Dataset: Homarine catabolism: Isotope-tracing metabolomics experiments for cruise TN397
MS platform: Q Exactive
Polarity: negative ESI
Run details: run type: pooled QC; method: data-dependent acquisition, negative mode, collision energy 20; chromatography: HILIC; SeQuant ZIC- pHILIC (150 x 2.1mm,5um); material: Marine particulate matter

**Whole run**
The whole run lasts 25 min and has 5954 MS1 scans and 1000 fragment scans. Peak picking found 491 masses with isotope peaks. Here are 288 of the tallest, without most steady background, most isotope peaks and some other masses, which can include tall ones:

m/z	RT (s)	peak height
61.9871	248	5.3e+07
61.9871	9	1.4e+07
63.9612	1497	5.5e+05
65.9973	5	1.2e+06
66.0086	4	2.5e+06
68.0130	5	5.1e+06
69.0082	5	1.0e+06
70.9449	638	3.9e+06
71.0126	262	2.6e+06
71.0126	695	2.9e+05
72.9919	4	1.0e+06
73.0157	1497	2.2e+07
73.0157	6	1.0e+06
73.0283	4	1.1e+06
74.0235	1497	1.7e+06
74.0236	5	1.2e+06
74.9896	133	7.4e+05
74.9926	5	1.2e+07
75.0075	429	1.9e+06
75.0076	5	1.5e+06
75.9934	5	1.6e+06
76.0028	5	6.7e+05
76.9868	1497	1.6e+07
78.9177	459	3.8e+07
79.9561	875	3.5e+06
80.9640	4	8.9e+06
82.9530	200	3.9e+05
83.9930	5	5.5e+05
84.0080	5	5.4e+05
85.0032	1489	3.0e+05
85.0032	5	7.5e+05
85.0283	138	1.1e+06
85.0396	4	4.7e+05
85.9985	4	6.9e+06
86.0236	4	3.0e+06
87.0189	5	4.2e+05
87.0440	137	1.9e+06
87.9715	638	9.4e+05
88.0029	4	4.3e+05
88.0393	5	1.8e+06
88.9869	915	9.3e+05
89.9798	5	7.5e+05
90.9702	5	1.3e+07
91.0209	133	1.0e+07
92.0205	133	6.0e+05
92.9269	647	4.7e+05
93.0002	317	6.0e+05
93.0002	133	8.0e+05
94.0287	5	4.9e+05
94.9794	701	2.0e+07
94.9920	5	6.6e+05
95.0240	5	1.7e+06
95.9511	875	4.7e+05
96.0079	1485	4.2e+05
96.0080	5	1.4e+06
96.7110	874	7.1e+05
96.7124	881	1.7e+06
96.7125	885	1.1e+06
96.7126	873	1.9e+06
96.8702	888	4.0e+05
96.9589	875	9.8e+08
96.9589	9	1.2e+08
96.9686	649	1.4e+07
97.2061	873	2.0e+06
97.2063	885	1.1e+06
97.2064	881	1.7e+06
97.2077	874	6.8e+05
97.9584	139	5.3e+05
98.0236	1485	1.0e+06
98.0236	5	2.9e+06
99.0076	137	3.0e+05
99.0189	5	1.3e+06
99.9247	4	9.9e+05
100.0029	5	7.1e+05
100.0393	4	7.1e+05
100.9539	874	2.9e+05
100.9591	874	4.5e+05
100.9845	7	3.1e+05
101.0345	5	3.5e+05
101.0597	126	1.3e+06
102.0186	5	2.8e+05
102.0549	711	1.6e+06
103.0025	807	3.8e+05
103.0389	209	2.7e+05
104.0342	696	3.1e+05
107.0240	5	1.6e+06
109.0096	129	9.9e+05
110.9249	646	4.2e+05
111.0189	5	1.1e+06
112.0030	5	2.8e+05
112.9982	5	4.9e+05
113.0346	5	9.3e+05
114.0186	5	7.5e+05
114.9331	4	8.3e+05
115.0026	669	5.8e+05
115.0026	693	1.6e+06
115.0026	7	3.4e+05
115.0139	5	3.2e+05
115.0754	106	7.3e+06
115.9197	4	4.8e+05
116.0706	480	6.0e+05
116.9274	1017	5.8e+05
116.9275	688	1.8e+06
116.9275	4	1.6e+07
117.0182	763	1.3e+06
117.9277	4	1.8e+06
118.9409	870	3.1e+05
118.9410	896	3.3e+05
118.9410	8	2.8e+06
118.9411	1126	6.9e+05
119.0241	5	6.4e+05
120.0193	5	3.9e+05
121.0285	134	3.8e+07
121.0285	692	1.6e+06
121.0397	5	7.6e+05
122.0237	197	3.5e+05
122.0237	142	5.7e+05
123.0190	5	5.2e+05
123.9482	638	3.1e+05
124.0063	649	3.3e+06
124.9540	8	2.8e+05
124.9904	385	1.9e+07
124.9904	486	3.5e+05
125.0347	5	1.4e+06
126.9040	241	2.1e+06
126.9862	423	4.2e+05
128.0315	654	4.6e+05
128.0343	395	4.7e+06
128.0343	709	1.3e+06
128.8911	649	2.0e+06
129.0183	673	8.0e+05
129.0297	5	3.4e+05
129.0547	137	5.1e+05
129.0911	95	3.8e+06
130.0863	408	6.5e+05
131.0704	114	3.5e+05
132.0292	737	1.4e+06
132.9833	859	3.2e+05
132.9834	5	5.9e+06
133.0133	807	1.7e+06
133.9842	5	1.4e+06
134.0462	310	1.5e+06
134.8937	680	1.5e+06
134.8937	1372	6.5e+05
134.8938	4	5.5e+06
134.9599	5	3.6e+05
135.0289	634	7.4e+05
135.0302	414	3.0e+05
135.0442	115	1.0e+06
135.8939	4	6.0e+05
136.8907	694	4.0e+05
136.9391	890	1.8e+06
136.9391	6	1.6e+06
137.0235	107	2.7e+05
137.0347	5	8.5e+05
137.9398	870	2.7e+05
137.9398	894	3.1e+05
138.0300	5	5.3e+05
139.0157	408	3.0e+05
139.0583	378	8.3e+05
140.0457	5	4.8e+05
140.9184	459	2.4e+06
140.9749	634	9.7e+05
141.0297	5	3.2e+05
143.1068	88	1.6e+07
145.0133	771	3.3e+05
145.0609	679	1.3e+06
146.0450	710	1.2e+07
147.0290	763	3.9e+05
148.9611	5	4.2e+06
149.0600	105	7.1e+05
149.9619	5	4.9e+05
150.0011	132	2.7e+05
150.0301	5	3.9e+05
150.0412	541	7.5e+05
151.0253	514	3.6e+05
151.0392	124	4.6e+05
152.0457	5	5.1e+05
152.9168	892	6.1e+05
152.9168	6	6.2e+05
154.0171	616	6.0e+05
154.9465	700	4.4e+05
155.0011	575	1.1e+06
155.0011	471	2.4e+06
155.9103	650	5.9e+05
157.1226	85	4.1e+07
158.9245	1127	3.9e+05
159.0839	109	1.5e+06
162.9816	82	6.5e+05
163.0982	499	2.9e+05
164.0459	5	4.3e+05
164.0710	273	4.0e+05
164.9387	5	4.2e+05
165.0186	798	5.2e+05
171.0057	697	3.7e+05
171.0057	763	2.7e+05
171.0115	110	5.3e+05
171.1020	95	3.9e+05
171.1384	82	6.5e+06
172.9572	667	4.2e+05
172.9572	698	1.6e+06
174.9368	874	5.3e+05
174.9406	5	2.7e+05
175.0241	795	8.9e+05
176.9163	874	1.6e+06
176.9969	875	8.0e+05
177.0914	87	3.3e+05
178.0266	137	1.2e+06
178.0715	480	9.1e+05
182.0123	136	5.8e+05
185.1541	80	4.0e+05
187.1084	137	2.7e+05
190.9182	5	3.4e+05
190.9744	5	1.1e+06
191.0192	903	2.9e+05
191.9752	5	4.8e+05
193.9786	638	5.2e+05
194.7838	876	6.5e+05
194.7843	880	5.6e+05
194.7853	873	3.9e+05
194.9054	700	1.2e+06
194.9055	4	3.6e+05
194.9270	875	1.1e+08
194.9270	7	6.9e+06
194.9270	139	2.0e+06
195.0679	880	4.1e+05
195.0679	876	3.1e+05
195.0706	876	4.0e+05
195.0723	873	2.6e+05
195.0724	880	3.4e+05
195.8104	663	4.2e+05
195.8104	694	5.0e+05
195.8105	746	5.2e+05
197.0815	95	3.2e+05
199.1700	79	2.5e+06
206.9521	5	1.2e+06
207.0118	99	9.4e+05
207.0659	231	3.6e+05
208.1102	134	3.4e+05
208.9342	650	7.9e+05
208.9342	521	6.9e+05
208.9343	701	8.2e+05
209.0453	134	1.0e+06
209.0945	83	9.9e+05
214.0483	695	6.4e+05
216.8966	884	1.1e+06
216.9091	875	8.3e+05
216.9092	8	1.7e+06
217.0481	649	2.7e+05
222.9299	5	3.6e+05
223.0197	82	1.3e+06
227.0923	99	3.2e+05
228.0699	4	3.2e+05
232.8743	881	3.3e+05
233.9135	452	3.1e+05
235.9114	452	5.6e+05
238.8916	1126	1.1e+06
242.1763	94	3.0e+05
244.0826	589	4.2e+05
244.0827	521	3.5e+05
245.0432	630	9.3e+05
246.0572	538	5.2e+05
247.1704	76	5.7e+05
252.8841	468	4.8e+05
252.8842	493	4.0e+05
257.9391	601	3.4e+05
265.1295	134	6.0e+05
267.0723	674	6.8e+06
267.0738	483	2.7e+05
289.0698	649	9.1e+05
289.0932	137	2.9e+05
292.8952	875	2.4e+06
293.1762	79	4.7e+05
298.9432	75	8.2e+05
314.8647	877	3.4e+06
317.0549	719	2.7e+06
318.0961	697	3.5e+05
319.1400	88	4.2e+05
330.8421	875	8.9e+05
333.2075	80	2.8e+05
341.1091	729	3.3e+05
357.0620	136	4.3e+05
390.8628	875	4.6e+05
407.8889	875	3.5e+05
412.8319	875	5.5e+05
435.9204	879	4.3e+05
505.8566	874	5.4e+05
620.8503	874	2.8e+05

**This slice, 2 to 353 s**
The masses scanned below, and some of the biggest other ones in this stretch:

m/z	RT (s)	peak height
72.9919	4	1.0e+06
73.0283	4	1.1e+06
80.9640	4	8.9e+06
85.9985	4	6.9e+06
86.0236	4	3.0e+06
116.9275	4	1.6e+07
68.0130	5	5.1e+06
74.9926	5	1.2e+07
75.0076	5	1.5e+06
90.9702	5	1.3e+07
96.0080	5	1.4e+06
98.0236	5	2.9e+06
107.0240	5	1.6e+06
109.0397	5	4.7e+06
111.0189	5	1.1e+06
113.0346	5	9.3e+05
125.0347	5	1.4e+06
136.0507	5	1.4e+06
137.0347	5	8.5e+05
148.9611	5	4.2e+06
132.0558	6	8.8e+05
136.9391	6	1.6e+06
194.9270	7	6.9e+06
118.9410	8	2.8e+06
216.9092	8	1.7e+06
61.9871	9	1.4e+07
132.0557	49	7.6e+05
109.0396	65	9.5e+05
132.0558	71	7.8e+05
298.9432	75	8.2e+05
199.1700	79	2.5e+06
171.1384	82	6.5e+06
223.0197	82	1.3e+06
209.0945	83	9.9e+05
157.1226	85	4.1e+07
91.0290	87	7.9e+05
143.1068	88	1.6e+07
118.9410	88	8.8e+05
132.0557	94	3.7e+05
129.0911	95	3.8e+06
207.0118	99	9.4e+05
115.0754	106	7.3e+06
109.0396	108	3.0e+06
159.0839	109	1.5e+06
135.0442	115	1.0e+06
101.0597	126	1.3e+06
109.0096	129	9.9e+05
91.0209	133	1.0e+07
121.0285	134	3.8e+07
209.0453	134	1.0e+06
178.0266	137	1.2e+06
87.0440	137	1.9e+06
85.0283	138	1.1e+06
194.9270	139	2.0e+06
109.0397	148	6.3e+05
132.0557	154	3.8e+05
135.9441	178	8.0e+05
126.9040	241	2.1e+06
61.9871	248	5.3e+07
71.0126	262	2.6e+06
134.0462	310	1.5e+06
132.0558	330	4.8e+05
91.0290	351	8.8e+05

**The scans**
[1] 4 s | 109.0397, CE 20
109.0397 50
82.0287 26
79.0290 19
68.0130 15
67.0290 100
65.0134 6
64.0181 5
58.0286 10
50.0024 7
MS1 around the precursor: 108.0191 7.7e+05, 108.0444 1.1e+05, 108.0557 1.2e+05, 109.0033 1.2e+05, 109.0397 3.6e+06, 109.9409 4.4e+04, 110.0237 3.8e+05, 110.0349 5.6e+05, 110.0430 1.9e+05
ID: Ion formula probably C5H5N2O-. The call may need more than this one scan.
Fragment ions:
- 50.0024 C3N- (loss of C2H5NO)
- 64.0181 C4H2N- (loss of CH3NO)
- 65.0134 C3HN2- (loss of C2H4O)
- 67.0290 C3H3N2- (loss of C2H2O)
- 68.0130 C3H2NO- (loss of C2H3N)
- 79.0290 C4H3N2- (loss of CH2O)
- 82.0287 C4H4NO- (loss of HCN)
- 109.0397 C5H5N2O- (precursor)

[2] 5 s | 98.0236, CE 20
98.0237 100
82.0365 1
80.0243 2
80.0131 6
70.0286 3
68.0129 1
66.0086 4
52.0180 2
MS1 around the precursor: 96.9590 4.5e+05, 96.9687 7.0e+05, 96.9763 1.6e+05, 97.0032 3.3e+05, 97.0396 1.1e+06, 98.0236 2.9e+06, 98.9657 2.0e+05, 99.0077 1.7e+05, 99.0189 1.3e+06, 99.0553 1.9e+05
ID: The ion is C4H4NO2-. A better scan would help confirm this.
Fragment ions:
- 52.0180 C3H2N- (loss of CH2O2)
- 70.0286 C3H4NO- (loss of CO)
- 80.0131 C4H2NO- (loss of H2O)
- 98.0237 C4H4NO2- (precursor)

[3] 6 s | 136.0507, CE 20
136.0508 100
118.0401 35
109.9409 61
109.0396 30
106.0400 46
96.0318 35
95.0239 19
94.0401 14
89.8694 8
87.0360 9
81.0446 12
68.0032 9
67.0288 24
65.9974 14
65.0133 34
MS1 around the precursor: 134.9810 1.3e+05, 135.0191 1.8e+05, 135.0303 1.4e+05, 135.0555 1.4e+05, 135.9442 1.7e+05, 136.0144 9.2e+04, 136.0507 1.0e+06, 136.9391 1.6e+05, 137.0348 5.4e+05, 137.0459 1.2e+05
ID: Ion formula probably C6H6N3O-. The call may need more than this one scan.
Fragment ions:
- 65.0133 C3HN2- (loss of C3H5NO)
- 65.9974 C3NO- (loss of C3H6N2)
- 67.0288 C3H3N2- (loss of C3H3NO)
- 81.0446 C4H5N2- (loss of C2HNO)
- 94.0401 C4H4N3- (loss of C2H2O)
- 95.0239 C4H3N2O- (loss of C2H3N)
- 96.0318 C4H4N2O-•
- 106.0400 C5H4N3- (loss of CH2O)
- 109.0396 C5H5N2O- (loss of HCN)
- 118.0401 C6H4N3- (loss of H2O)
- 136.0508 C6H6N3O- (precursor)

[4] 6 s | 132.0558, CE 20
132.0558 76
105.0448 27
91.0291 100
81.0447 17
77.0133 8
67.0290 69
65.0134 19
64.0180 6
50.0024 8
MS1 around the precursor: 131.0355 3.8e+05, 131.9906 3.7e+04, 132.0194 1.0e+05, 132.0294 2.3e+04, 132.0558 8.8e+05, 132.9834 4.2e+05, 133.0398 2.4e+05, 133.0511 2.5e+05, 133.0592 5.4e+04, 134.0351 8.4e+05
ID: Ion formula probably C7H6N3-. The call may need more than this one scan.
Fragment ions:
- 50.0024 C3N- (loss of C4H6N2)
- 64.0180 C4H2N- (loss of C3H4N2)
- 65.0134 C3HN2- (loss of C4H5N)
- 67.0290 C3H3N2- (loss of C4H3N)
- 77.0133 C4HN2- (loss of C3H5N)
- 91.0291 C5H3N2- (loss of C2H3N)
- 105.0448 C6H5N2- (loss of HCN)
- 132.0558 C7H6N3- (precursor)

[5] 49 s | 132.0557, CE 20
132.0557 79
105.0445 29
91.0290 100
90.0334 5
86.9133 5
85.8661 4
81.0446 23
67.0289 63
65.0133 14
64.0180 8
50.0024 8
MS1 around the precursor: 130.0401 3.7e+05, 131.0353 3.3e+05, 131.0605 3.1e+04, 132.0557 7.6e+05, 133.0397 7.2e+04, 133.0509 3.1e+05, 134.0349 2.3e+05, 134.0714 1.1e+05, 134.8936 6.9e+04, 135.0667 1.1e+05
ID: Ion formula probably C7H6N3-. The call may need more than this one scan.
Fragment ions:
- 50.0024 C3N- (loss of C4H6N2)
- 64.0180 C4H2N- (loss of C3H4N2)
- 65.0133 C3HN2- (loss of C4H5N)
- 67.0289 C3H3N2- (loss of C4H3N)
- 90.0334 C6H4N- (loss of CH2N2)
- 91.0290 C5H3N2- (loss of C2H3N)
- 105.0445 C6H5N2- (loss of HCN)
- 132.0557 C7H6N3- (precursor)

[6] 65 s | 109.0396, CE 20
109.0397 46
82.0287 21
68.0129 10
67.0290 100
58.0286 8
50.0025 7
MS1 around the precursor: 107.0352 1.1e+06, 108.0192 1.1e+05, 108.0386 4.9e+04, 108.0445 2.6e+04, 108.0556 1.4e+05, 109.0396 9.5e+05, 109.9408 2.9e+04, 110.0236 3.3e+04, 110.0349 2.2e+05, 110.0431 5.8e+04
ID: Ion formula probably C5H5N2O-. The call may need more than this one scan.
Fragment ions:
- 50.0025 C3N- (loss of C2H5NO)
- 67.0290 C3H3N2- (loss of C2H2O)
- 68.0129 C3H2NO- (loss of C2H3N)
- 82.0287 C4H4NO- (loss of HCN)
- 109.0397 C5H5N2O- (precursor)

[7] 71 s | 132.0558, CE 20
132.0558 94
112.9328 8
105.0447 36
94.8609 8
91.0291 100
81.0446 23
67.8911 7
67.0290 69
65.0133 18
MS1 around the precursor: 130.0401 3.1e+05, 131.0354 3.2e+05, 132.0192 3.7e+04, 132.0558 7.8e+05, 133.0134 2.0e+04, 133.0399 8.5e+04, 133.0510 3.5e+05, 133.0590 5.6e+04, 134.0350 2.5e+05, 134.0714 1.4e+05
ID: Ion formula probably C7H6N3-. The call may need more than this one scan.
Fragment ions:
- 65.0133 C3HN2- (loss of C4H5N)
- 67.0290 C3H3N2- (loss of C4H3N)
- 91.0291 C5H3N2- (loss of C2H3N)
- 105.0447 C6H5N2- (loss of HCN)
- 132.0558 C7H6N3- (precursor)

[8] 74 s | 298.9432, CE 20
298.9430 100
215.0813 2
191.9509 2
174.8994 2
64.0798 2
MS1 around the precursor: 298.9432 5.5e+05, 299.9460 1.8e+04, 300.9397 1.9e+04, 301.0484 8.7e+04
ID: Likely inorganic or metal-containing ion. A better scan would help confirm this.

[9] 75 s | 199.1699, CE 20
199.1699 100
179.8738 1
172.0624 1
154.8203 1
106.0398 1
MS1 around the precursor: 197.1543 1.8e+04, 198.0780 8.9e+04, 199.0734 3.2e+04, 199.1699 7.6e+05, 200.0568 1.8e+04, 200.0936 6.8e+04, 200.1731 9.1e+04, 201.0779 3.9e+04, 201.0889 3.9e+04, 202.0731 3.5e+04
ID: Ion formula probably C12H23O2-.

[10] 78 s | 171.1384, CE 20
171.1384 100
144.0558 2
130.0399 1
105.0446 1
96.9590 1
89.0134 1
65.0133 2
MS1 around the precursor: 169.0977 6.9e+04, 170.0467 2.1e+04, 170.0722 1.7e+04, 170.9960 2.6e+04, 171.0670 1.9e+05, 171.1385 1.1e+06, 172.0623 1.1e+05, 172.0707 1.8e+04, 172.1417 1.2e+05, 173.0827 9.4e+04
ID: Likely formula C10H20O2 ([M-H]-, ion C10H19O2-).

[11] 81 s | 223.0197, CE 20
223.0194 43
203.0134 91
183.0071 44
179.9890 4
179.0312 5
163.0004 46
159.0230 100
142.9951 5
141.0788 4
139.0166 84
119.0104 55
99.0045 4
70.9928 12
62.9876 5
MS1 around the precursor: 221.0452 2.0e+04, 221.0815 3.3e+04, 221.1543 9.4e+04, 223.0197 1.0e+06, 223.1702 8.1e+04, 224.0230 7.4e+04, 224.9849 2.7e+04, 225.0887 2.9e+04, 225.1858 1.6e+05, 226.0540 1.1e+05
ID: Ion formula probably C6H5F6O2-.
Fragment ions:
- 62.9876 CFO2-
- 70.9928 C3FO-
- 119.0104 C5H2F3-
- 139.0166 C5H3F4- (loss of CH2F2O2)
- 159.0230 C5H4F5- (loss of CHFO2)
- 223.0194 C6H5F6O2- (precursor)

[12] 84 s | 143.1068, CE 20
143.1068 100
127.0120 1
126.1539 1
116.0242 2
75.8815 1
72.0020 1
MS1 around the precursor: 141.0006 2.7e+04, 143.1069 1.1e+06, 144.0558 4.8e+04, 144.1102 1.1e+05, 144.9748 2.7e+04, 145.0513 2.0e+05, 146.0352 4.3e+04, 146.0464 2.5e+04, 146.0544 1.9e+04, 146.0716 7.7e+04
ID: Ion formula probably C8H15O2-.

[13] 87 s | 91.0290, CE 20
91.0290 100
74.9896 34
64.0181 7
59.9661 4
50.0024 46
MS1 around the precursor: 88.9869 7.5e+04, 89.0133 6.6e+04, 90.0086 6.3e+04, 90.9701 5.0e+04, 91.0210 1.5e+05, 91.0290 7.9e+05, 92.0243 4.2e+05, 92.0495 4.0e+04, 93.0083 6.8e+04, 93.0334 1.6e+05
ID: Ion formula probably C5H3N2-. Another ion of the same compound would help confirm this.
Fragment ions:
- 50.0024 C3N- (loss of C2H3N)
- 64.0181 C4H2N- (loss of HCN)
- 91.0290 C5H3N2- (precursor)

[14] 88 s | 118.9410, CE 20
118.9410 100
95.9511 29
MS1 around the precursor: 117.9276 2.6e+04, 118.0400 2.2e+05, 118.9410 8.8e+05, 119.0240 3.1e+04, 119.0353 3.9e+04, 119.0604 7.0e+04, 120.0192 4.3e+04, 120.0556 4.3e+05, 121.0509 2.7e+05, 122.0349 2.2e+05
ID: Likely inorganic or metal-containing ion.

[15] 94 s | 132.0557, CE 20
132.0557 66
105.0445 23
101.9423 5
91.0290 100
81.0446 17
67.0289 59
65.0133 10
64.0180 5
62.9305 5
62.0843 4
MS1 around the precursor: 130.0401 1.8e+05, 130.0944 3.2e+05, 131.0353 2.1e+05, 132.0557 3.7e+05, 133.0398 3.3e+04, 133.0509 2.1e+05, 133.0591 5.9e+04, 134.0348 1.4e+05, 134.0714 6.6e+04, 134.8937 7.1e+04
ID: Ion formula probably C7H6N3-. The call may need more than this one scan.
Fragment ions:
- 64.0180 C4H2N- (loss of C3H4N2)
- 65.0133 C3HN2- (loss of C4H5N)
- 67.0289 C3H3N2- (loss of C4H3N)
- 91.0290 C5H3N2- (loss of C2H3N)
- 105.0445 C6H5N2- (loss of HCN)
- 132.0557 C7H6N3- (precursor)

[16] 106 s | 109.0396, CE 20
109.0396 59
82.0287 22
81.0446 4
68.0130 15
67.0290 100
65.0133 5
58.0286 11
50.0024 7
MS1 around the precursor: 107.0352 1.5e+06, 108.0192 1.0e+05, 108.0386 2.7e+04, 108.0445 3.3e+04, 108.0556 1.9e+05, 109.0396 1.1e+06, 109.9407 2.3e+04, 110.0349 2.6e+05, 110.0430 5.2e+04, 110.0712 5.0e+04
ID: Ion formula probably C5H5N2O-. The call may need more than this one scan.
Fragment ions:
- 50.0024 C3N- (loss of C2H5NO)
- 65.0133 C3HN2- (loss of C2H4O)
- 67.0290 C3H3N2- (loss of C2H2O)
- 68.0130 C3H2NO- (loss of C2H3N)
- 81.0446 C4H5N2- (loss of CO)
- 82.0287 C4H4NO- (loss of HCN)
- 109.0396 C5H5N2O- (precursor)

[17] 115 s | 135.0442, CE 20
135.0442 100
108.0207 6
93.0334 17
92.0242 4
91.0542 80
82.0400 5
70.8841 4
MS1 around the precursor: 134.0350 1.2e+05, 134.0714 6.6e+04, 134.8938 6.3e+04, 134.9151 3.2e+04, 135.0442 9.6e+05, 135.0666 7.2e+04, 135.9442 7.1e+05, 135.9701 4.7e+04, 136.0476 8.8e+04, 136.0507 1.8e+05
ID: Likely formula C8H8O2 ([M-H]-, ion C8H7O2-). A better scan would help confirm this.
Fragment ions:
- 91.0542 C7H7- (loss of CO2)
- 93.0334 C6H5O- (loss of C2H2O)
- 135.0442 C8H7O2- (precursor)
Possible structures for C8H8O2 [M-H]- (probability):
- 34% 4-Methylbenzoic acid, Cc1ccc(C(=O)O)cc1
- 66% none of these

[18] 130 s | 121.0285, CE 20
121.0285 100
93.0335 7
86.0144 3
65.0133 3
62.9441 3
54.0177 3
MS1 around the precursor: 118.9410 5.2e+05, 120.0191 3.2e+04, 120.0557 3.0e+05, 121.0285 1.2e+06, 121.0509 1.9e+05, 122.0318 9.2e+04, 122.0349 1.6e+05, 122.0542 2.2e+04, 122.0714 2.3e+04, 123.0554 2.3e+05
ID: Ion formula probably C7H5O2-.

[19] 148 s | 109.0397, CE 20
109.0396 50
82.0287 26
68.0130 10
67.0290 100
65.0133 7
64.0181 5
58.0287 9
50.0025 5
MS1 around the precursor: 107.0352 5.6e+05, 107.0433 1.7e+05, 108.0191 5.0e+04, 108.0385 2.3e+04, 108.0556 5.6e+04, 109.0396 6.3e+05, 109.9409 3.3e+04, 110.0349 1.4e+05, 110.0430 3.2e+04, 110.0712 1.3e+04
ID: Ion formula probably C5H5N2O-. The call may need more than this one scan.
Fragment ions:
- 50.0025 C3N- (loss of C2H5NO)
- 64.0181 C4H2N- (loss of CH3NO)
- 65.0133 C3HN2- (loss of C2H4O)
- 67.0290 C3H3N2- (loss of C2H2O)
- 68.0130 C3H2NO- (loss of C2H3N)
- 82.0287 C4H4NO- (loss of HCN)
- 109.0396 C5H5N2O- (precursor)

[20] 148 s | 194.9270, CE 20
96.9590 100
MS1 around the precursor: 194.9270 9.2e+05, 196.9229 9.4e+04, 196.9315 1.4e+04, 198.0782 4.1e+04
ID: Likely inorganic or metal-containing ion.

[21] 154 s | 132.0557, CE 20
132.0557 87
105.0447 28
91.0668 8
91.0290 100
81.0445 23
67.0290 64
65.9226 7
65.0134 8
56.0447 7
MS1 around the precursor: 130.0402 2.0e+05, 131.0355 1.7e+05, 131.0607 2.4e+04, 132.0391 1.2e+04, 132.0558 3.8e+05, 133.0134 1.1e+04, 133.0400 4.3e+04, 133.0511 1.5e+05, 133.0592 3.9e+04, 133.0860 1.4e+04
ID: Ion formula probably C7H6N3-. The call may need more than this one scan.
Fragment ions:
- 65.0134 C3HN2- (loss of C4H5N)
- 67.0290 C3H3N2- (loss of C4H3N)
- 91.0290 C5H3N2- (loss of C2H3N)
- 105.0447 C6H5N2- (loss of HCN)
- 132.0557 C7H6N3- (precursor)

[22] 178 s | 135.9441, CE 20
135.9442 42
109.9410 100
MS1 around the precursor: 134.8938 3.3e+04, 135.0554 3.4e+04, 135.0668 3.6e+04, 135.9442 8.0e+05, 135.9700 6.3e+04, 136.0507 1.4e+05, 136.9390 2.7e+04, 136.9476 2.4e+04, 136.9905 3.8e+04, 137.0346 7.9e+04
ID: Likely inorganic or metal-containing ion.

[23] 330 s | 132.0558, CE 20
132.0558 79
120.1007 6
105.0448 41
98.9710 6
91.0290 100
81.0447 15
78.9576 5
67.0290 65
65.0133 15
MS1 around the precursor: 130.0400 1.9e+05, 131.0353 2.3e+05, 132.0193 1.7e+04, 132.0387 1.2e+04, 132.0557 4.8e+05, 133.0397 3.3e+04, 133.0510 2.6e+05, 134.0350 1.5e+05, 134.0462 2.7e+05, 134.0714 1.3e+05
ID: Ion formula probably C7H6N3-. The call may need more than this one scan.
Fragment ions:
- 65.0133 C3HN2- (loss of C4H5N)
- 67.0290 C3H3N2- (loss of C4H3N)
- 91.0290 C5H3N2- (loss of C2H3N)
- 105.0448 C6H5N2- (loss of HCN)
- 132.0558 C7H6N3- (precursor)

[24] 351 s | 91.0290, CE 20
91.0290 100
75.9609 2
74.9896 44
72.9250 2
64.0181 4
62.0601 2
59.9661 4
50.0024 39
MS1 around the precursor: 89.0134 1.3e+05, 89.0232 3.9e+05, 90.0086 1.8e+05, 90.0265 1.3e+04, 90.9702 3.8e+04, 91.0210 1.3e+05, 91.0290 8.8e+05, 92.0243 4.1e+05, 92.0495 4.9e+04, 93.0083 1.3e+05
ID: The ion is C5H3N2-. A better scan would help confirm this.

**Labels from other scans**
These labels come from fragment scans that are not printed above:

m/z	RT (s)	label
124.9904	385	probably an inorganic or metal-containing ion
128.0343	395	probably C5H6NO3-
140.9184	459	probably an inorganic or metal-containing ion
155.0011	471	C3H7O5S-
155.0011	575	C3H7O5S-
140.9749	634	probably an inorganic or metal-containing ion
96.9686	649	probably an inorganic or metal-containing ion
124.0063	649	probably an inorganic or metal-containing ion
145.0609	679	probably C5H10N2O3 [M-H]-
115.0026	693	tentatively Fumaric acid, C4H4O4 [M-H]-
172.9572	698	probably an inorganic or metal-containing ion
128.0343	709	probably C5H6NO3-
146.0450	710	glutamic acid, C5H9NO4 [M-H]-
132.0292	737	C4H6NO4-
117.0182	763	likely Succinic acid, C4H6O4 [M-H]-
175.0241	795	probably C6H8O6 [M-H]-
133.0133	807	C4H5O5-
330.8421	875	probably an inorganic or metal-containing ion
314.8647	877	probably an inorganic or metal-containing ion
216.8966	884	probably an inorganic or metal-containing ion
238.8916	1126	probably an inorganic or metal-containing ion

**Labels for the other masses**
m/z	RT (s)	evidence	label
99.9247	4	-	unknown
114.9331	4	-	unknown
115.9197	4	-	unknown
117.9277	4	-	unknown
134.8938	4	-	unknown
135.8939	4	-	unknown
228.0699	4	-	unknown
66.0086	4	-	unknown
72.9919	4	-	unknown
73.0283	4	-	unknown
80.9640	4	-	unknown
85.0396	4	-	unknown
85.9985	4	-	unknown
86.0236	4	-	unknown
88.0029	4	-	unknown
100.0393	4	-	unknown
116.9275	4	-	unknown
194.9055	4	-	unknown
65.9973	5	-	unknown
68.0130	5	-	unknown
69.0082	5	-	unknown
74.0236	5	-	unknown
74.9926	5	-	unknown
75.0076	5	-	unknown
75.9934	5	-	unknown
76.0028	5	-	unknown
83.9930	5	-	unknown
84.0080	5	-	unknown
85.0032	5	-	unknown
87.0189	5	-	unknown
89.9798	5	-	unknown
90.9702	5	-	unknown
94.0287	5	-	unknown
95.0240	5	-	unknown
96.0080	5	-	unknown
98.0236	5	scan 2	probably C4H4NO2-
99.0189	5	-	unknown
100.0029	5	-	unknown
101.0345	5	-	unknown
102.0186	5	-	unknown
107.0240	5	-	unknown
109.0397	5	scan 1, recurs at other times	tentatively C5H5N2O- (perhaps background, or a peak's tail)
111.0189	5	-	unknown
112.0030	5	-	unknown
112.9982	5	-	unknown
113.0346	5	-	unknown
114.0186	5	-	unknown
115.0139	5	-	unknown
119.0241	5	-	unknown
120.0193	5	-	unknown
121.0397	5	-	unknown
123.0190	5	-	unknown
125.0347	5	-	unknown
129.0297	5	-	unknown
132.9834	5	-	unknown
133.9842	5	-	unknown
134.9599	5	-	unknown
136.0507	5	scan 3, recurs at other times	tentatively C6H6N3O- (perhaps background, or a peak's tail)
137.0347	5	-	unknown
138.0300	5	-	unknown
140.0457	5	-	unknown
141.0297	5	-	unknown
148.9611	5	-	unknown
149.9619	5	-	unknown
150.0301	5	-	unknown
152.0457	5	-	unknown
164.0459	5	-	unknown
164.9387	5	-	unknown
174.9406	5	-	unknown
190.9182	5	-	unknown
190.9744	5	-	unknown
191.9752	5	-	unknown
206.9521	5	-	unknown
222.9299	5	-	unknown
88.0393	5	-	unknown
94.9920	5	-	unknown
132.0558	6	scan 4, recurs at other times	tentatively C7H6N3- (perhaps background, or a peak's tail)
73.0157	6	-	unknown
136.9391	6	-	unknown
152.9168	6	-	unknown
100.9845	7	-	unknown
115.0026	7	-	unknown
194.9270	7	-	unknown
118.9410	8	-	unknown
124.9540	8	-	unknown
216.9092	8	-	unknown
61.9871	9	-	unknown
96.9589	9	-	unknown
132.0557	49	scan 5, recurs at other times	tentatively C7H6N3- (perhaps background, or a peak's tail)
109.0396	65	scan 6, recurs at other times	tentatively C5H5N2O- (perhaps background, or a peak's tail)
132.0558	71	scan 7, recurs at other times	tentatively C7H6N3- (perhaps background, or a peak's tail)
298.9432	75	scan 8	probably an inorganic or metal-containing ion
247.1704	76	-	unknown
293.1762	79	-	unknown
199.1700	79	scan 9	tentatively C12H23O2-
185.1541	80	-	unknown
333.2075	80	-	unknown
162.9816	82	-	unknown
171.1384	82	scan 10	probably C10H20O2 [M-H]-
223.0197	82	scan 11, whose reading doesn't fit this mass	unknown
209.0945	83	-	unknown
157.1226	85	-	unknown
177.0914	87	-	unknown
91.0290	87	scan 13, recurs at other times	tentatively C5H3N2- (perhaps background, or a peak's tail)
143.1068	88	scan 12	tentatively C8H15O2-
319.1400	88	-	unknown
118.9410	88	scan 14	probably an inorganic or metal-containing ion
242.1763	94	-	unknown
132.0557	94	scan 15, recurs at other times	tentatively C7H6N3- (perhaps background, or a peak's tail)
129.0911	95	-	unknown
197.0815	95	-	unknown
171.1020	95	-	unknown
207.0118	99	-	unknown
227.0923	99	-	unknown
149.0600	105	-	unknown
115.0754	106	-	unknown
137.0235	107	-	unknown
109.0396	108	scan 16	tentatively C5H5N2O-
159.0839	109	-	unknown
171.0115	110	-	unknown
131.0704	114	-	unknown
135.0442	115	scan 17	probably C8H8O2 [M-H]-
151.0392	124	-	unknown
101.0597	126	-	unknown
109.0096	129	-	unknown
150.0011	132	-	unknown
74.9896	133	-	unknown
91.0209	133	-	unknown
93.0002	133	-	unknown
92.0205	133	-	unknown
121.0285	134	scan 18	tentatively C7H5O2-
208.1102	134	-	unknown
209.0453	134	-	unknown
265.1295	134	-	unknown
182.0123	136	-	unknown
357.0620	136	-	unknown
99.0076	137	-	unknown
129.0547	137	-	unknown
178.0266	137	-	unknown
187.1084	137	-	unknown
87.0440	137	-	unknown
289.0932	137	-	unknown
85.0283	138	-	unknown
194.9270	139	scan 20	probably an inorganic or metal-containing ion
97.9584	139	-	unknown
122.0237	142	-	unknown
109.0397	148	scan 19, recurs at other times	tentatively C5H5N2O- (perhaps background, or a peak's tail)
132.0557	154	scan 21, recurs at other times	tentatively C7H6N3- (perhaps background, or a peak's tail)
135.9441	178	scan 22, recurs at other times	probably an inorganic or metal-containing ion (perhaps background, or a peak's tail)
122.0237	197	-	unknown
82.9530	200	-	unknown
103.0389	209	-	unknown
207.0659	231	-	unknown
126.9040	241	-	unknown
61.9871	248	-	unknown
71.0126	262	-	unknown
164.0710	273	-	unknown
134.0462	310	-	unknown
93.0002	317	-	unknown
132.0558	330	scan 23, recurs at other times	tentatively C7H6N3- (perhaps background, or a peak's tail)
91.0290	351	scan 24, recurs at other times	probably C5H3N2- (perhaps background, or a peak's tail)
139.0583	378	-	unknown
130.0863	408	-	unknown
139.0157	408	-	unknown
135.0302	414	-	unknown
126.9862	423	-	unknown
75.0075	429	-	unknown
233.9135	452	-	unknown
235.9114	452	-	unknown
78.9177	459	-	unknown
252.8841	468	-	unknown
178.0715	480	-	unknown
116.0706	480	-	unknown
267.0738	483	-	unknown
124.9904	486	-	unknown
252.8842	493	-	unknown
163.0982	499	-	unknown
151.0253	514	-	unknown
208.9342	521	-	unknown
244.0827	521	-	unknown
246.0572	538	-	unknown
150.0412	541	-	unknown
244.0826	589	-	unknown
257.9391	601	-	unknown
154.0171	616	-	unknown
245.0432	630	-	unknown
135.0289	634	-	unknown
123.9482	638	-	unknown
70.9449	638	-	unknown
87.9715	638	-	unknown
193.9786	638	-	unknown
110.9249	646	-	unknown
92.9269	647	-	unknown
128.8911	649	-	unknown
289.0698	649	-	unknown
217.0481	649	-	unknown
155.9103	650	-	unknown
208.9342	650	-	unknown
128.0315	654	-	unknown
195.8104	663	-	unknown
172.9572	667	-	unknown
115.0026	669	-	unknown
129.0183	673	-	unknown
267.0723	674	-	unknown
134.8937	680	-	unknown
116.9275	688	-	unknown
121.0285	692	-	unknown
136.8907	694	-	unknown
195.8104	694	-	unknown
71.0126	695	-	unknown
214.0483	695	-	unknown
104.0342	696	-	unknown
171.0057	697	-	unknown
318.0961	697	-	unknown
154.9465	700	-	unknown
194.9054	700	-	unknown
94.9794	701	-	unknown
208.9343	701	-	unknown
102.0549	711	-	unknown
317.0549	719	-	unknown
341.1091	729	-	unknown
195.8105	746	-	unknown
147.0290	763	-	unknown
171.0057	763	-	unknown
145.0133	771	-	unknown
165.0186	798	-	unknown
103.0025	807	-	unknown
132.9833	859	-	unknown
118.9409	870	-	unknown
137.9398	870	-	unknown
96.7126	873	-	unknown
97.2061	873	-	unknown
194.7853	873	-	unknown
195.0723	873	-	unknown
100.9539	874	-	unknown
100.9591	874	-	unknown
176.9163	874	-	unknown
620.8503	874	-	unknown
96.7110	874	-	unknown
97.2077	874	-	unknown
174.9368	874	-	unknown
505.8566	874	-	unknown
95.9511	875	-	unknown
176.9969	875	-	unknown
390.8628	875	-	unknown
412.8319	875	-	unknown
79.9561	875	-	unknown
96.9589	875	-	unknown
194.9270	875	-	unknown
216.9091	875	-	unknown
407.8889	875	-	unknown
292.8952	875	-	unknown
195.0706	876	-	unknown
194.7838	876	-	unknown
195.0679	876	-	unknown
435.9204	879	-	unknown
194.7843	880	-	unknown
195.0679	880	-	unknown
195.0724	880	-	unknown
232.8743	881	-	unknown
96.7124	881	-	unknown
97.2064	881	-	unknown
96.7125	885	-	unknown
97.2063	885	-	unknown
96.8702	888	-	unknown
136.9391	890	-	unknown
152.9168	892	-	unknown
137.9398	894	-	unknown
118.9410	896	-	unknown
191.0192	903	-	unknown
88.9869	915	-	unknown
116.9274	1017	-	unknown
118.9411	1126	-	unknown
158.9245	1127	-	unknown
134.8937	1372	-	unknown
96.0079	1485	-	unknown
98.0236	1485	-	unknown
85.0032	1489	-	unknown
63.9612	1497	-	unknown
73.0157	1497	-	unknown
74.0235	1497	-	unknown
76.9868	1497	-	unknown